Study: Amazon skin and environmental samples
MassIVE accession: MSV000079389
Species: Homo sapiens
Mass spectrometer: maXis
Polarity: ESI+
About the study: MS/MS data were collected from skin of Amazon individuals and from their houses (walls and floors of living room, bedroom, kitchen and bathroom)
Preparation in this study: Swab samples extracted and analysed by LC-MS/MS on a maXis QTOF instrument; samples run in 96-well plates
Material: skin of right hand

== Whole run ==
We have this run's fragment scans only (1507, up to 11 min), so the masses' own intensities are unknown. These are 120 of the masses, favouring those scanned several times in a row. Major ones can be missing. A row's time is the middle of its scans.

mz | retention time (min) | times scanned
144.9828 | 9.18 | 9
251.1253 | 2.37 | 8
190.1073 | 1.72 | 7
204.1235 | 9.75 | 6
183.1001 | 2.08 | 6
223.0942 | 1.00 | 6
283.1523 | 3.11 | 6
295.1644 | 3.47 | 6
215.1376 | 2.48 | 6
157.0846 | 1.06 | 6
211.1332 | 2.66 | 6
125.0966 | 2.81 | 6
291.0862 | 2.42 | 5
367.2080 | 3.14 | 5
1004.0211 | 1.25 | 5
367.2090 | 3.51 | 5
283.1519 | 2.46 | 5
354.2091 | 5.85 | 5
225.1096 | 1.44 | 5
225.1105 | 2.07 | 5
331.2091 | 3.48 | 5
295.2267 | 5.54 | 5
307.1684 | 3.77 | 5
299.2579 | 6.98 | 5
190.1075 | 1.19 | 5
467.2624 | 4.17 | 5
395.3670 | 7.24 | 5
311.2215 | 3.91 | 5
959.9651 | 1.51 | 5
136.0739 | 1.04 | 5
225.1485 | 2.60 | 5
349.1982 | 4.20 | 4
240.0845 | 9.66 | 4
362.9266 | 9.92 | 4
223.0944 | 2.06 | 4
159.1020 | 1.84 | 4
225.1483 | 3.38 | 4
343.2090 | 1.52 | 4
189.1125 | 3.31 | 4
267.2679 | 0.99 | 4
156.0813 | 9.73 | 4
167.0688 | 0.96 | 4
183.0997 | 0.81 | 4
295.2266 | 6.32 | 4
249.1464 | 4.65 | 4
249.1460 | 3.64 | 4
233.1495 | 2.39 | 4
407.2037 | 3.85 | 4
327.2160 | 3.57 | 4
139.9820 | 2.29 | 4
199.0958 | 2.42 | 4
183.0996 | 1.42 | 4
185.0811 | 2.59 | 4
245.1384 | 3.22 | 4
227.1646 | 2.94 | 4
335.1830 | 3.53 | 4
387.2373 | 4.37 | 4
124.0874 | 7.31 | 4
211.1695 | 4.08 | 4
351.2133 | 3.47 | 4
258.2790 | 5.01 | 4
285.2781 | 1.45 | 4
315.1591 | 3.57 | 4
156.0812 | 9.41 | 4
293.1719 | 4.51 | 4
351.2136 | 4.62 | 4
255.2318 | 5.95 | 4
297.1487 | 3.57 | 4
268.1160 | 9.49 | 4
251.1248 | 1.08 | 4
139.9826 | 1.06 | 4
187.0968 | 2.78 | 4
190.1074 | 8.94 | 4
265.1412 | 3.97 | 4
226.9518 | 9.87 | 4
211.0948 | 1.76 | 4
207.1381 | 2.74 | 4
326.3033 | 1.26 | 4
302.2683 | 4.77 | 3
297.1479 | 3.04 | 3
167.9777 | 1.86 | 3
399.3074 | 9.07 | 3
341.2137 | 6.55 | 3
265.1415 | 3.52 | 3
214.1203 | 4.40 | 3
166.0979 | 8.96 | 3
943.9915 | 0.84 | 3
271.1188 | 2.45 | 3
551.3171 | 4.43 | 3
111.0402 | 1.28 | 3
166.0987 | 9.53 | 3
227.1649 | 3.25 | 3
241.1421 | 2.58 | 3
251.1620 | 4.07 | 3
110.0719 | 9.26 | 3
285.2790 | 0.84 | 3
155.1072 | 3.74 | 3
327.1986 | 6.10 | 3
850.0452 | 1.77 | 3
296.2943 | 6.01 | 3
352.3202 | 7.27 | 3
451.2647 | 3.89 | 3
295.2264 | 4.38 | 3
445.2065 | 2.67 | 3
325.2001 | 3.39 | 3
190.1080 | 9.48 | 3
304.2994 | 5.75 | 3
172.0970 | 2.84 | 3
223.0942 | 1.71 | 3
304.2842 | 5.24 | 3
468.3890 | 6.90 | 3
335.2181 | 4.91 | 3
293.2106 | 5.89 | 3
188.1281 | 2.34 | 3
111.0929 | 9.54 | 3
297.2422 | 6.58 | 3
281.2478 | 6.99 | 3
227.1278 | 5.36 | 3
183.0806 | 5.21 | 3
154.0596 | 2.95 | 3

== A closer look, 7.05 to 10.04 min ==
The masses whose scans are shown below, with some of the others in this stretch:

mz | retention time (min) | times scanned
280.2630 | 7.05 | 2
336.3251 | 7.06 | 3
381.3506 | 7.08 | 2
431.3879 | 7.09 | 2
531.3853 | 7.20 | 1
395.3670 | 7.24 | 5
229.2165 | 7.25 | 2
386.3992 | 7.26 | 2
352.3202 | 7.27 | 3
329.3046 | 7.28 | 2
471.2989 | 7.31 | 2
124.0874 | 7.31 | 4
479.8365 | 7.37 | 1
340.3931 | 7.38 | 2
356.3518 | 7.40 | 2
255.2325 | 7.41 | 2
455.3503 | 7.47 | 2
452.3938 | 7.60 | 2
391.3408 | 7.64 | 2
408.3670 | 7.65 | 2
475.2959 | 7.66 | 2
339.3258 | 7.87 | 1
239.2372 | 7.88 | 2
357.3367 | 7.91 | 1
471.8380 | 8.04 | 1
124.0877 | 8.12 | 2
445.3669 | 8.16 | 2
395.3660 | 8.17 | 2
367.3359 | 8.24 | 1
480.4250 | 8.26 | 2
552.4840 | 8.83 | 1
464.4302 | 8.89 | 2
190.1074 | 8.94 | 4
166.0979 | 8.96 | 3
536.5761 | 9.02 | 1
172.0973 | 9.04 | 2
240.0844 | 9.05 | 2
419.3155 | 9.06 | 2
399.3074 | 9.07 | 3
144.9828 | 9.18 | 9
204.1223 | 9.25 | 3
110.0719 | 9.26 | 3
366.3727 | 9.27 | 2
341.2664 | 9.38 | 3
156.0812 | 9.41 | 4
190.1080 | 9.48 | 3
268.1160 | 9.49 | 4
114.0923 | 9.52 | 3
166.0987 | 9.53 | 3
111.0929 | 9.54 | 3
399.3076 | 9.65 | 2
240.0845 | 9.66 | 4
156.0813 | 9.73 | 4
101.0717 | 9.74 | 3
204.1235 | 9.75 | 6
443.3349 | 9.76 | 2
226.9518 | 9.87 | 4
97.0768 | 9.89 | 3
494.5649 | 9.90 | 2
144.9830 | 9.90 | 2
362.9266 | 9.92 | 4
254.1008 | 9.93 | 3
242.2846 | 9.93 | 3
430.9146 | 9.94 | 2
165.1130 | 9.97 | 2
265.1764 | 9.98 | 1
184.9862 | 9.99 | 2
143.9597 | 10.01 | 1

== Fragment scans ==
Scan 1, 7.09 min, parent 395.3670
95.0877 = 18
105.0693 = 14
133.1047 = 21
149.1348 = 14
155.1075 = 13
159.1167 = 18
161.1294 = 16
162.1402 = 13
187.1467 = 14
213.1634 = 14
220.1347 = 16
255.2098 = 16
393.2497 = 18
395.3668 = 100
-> Tentative composition C29H47+. A better scan would help confirm this. Some main peaks are unassigned, so the spectrum may be mixed.

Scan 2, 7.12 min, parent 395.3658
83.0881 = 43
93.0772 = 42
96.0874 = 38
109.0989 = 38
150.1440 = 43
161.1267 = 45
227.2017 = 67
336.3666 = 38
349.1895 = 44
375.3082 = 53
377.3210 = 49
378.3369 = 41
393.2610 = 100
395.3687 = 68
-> Tentative composition C29H47+. A better scan would help confirm this. Some main peaks are unassigned, so the spectrum may be mixed.

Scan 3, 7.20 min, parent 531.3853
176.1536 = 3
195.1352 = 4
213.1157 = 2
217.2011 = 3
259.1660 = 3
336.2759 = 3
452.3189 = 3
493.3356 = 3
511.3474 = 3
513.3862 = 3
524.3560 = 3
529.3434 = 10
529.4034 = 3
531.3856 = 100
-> Tentative composition C27H56NaO8+. This ion alone may not settle the call.

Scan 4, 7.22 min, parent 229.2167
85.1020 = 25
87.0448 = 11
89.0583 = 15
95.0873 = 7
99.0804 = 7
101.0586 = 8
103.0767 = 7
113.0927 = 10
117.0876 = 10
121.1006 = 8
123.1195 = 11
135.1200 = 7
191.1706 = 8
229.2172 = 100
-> Ion C14H29O2+, likely [M+H]+ of C14H28O2; structure open.

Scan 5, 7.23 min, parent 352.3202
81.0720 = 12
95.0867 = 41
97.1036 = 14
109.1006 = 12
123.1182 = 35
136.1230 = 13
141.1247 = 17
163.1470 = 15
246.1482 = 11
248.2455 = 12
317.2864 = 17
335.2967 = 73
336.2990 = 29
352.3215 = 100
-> Tentative composition C22H42NO2+. A better scan would help confirm this.

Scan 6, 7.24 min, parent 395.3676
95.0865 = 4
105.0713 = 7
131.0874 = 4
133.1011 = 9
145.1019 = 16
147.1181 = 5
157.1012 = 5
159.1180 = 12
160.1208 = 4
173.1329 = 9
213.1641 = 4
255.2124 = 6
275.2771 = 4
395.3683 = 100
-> Tentative composition C29H47+.

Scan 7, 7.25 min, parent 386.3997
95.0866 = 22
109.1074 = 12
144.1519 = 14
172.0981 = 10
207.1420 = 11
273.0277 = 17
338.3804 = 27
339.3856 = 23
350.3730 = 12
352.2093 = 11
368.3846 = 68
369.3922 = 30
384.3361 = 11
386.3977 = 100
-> Tentative composition C24H52NO2+.

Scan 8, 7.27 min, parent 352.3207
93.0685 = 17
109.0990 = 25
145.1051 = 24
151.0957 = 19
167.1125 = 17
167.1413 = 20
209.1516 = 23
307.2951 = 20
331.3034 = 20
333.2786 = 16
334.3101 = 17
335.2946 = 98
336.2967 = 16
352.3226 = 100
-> Tentative composition C22H42NO2+.

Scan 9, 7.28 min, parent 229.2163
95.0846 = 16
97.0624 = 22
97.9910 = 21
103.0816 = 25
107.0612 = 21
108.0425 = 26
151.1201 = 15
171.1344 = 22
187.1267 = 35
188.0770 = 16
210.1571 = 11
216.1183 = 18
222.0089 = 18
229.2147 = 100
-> Ion formula C14H29O2+; adduct and structure open. A better scan would help confirm this. Some main peaks are unassigned, so the spectrum may be mixed.

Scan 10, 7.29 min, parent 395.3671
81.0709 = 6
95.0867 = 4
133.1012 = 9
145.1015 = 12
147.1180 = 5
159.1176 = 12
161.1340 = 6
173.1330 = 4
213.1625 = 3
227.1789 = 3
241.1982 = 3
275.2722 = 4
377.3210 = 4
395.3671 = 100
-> Tentative composition C29H47+. Estimated probability 0.88. Likely class: Steroids and steroid derivatives.
Structure candidates, most likely first:
  Ikshusterol, CCC(CCC(C)C1CCC2C3C(O)C=C4CC(O)CCC4(C)C3CCC12C)C(C)C as [M+H-2H2O]+: 19%
  Stigmast-4-ene-3,6-diol, CCC(CCC(C)C1CCC2C3CC(O)C4=CC(O)CCC4(C)C3CCC12C)C(C)C as [M+H-2H2O]+: 4%
  CCC(CCC(C)C1CCC2C3C=CC4=CC=CCC4(C)C3CCC12C)C(C)C as [M+H]+: 4%
  other: 73%
Peak assignments:
  81.0709: C6H9+
  133.1012: C10H13+
  145.1015: C11H13+
  159.1176: C12H15+
  173.1330: C13H17+
  213.1625: C16H21+
  227.1789: C17H23+
  275.2722: C20H35+
  395.3671: C29H47+ precursor

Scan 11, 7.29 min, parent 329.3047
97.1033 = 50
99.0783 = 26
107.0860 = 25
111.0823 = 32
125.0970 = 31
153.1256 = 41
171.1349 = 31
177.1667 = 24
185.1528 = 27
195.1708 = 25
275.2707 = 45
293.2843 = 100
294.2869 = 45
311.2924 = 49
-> Ion formula C20H41O3+; adduct and structure open. Some main peaks are unassigned, so the spectrum may be mixed.

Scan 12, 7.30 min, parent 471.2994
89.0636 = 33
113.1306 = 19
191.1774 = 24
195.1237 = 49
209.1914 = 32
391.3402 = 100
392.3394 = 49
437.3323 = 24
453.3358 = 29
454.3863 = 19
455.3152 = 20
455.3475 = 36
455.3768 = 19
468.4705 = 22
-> Ion formula C22H47O8S+; adduct and structure open. A better scan would help confirm this.

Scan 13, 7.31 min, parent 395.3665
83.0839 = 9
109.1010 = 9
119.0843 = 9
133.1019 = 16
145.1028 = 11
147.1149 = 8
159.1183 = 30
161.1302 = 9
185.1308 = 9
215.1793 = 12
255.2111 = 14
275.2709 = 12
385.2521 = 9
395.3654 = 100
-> Tentative composition C29H47+. A better scan would help confirm this.

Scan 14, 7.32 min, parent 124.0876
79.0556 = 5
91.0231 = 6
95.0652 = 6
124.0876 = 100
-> Tentative composition C6H10N3+. A better scan would help confirm this.

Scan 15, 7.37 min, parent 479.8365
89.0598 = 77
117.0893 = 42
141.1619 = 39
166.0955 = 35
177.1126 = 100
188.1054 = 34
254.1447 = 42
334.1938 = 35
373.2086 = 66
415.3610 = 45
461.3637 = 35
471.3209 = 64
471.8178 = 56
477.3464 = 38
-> Fragments with one fitting formula: 89.0598 C4H9O2+.

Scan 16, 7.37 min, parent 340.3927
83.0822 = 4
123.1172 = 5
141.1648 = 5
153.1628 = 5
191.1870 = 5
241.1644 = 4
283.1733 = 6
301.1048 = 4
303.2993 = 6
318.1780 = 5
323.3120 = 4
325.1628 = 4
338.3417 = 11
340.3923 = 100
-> Fragments with one fitting formula: 141.1648 C10H21+, 123.1172 C9H15+.

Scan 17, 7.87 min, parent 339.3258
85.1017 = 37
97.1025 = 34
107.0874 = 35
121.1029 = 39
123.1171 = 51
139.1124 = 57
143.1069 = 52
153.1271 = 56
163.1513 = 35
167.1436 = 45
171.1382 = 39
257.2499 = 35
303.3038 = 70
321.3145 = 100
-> Ion formula C22H43O2+; adduct and structure open. Estimated probability 1.00. Likely class: Fatty Acyls.
Peak assignments:
  85.1017: C6H13+
  123.1171: C9H15+
  139.1124: C9H15O+
  143.1069: C8H15O2+
  153.1271: C10H17O+
  167.1436: C11H19O+
  171.1382: C10H19O2+
  303.3038: C22H39+
  321.3145: C22H41O+

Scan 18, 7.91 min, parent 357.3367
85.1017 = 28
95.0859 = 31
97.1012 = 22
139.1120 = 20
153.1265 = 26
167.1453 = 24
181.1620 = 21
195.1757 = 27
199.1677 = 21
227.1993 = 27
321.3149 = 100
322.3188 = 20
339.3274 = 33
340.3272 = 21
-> Ion C22H45O3+, likely [M+H]+ of C22H44O3; structure open. Estimated probability 0.97. Likely class: Fatty Acyls.
Peak assignments:
  85.1017: C6H13+
  95.0859: C7H11+
  97.1012: C7H13+
  139.1120: C9H15O+
  153.1265: C10H17O+
  227.1993: C14H27O2+
  321.3149: C22H41O+
  339.3274: C22H43O2+

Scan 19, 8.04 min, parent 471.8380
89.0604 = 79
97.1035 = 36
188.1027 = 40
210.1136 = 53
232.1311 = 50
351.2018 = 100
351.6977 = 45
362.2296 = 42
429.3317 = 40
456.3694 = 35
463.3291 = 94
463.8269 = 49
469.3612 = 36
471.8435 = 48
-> Fragments with one fitting formula: 89.0604 C4H9O2+.

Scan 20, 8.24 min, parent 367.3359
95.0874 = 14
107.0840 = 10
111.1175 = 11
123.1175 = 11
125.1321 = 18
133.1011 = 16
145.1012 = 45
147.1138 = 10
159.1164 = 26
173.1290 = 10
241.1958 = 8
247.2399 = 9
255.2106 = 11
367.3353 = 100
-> Ion formula C27H43+; adduct and structure open. Estimated probability 0.96.
Peak assignments:
  111.1175: C8H15+
  123.1175: C9H15+
  125.1321: C9H17+
  133.1011: C10H13+
  145.1012: C11H13+
  159.1164: C12H15+
  241.1958: C18H25+
  255.2106: C19H27+
  367.3353: C27H43+ precursor

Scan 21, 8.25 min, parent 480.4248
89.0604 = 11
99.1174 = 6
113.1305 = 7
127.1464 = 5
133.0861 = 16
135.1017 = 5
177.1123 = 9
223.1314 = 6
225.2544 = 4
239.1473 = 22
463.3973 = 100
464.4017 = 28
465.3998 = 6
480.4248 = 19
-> Ion C26H58NO6+, likely [M+NH4]+ of C26H54O6; structure open. Estimated probability 0.93. Likely class: Organooxygen compounds.
Structure candidates for C26H54O6 [M+NH4]+, most likely first:
  2-[2-[2-[2-(2-hexadecoxyethoxy)ethoxy]ethoxy]ethoxy]ethanol, CCCCCCCCCCCCCCCCOCCOCCOCCOCCOCCO: 46%
  other: 54%
Peak assignments:
  99.1174: C7H15+
  135.1017: C6H15O3+
  463.3973: C26H55O6+
  480.4248: C26H58NO6+ precursor

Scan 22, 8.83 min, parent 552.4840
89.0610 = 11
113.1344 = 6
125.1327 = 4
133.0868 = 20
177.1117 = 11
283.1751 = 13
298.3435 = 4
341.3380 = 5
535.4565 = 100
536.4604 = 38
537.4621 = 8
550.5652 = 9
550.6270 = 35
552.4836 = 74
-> Ion C30H66NO7+, likely [M+NH4]+ of C30H62O7; structure open. Estimated probability 0.94. Likely class: Organooxygen compounds.
Structure candidates for C30H62O7 [M+NH4]+, most likely first:
  CCCCCCCCCCCCCCCCCCOCCOCCOCCOCCOCCOCCO: 49%
  other: 51%
Peak assignments:
  125.1327: C9H17+
  283.1751: C12H27O7+
  535.4565: C30H63O7+
  552.4836: C30H66NO7+ precursor

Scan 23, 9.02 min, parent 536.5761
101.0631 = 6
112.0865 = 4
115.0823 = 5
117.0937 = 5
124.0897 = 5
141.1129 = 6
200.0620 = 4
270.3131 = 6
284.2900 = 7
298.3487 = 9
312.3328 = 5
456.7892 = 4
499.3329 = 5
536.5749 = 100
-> Tentative composition C36H74NO+.

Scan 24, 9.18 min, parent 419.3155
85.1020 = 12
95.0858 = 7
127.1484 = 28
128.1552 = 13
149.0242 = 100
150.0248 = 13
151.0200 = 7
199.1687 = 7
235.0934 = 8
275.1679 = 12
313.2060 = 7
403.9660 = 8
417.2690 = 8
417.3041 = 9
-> Ion formula C26H43O4+; adduct and structure open. Estimated probability 0.99. Likely class: Benzene and substituted derivatives.
Peak assignments:
  85.1020: C6H13+
  95.0858: C7H11+
  127.1484: C9H19+
  149.0242: C8H5O3+
  199.1687: C12H23O2+

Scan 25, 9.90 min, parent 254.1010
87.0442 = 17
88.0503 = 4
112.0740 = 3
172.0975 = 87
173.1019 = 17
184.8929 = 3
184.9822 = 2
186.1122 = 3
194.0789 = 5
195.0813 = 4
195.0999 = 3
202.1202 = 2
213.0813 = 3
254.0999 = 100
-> Ion C10H17NNaO5+, likely [M+Na]+ of C10H17NO5; structure open. Estimated probability 0.72. Likely class: Carboxylic acids and derivatives. A better scan would help confirm this.
Structure candidates for C10H17NO5 [M+Na]+, most likely first:
  2-[acetyl(2-acetyloxyethyl)amino]ethyl acetate, CC(=O)OCCN(CCOC(C)=O)C(C)=O: 35%
  other: 65%
Peak assignments:
  87.0442: C4H7O2+
  172.0975: C8H14NO3+
  194.0789: C8H13NNaO3+
  254.0999: C10H17NNaO5+ precursor

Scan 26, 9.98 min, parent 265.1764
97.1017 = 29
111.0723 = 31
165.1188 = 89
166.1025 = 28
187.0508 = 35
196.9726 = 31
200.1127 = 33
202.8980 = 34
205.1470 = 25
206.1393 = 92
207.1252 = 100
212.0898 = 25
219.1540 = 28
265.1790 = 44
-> Fragments with one fitting formula: 97.1017 C7H13+.

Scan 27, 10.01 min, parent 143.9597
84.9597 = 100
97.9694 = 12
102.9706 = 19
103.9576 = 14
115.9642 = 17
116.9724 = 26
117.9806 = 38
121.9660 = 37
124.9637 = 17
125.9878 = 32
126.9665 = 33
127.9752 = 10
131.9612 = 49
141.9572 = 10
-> Reads as inorganic or metal-containing ion. Estimated probability 0.80.

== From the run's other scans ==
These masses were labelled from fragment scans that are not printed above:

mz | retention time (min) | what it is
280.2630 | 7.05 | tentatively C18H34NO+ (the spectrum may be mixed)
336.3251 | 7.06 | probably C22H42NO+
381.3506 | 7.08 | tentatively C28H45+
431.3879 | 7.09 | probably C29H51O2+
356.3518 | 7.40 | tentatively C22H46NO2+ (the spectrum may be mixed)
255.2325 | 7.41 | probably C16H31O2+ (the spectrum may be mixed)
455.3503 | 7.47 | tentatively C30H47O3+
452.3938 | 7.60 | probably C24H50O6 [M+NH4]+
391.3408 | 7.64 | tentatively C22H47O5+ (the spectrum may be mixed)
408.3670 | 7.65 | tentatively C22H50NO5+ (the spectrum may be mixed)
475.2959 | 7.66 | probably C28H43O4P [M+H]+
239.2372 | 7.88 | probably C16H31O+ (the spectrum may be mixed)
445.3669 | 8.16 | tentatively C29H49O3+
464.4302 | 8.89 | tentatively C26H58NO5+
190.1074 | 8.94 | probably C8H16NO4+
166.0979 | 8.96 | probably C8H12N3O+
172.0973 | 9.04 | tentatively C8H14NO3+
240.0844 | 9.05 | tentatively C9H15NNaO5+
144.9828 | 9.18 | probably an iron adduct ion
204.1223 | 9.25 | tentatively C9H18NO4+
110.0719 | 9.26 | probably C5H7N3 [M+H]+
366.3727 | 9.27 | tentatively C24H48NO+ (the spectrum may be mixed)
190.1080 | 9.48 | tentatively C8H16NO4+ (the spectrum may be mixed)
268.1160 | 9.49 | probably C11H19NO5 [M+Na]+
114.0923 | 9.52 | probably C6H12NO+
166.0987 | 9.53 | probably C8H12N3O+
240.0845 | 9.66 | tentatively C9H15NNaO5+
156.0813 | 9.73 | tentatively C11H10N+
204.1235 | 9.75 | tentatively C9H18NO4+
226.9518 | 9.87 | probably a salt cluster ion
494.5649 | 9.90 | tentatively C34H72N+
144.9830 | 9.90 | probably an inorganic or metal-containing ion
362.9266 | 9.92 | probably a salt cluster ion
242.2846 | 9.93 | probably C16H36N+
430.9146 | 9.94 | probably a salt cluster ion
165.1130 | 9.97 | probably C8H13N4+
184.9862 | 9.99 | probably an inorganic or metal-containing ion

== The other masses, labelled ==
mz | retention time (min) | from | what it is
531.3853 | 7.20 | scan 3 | tentatively C27H56NaO8+
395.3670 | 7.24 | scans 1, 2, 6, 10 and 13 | tentatively C29H47+ (the spectrum may be mixed)
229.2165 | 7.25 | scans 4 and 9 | probably C14H28O2 [M+H]+
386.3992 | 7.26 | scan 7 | tentatively C24H52NO2+
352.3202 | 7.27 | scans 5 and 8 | tentatively C22H42NO2+
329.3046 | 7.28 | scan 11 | probably C20H41O3+ (the spectrum may be mixed)
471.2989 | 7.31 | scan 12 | probably C22H47O8S+
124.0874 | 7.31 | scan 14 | tentatively C6H10N3+
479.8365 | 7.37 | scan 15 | unlabelled
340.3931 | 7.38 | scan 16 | unlabelled
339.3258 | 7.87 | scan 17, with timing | probably [M+H-H2O]+ of the molecule that gives 357.3367 (C22H44O3)
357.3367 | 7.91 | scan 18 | probably C22H44O3 [M+H]+
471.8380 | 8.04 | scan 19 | unlabelled
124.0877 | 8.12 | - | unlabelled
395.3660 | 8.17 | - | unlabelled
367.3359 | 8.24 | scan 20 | C27H43+
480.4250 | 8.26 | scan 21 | probably C26H54O6 [M+NH4]+
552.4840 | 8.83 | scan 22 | probably C30H62O7 [M+NH4]+
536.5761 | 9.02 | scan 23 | tentatively C36H74NO+
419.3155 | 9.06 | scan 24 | C26H43O4+
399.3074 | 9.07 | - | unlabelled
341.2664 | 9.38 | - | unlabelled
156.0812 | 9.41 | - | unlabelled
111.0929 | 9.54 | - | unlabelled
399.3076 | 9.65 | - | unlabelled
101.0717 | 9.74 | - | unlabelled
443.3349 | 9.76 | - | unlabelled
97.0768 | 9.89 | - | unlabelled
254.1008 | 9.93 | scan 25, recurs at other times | probably C10H17NO5 [M+Na]+ (perhaps background, or a peak's tail)
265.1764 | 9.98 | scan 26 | unlabelled
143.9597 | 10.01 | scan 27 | probably an inorganic or metal-containing ion

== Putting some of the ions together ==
- At 7.91 min, 2 masses probably come from one molecule, C22H44O3: 357.3367 [M+H]+ and 339.3258 [M+H-H2O]+.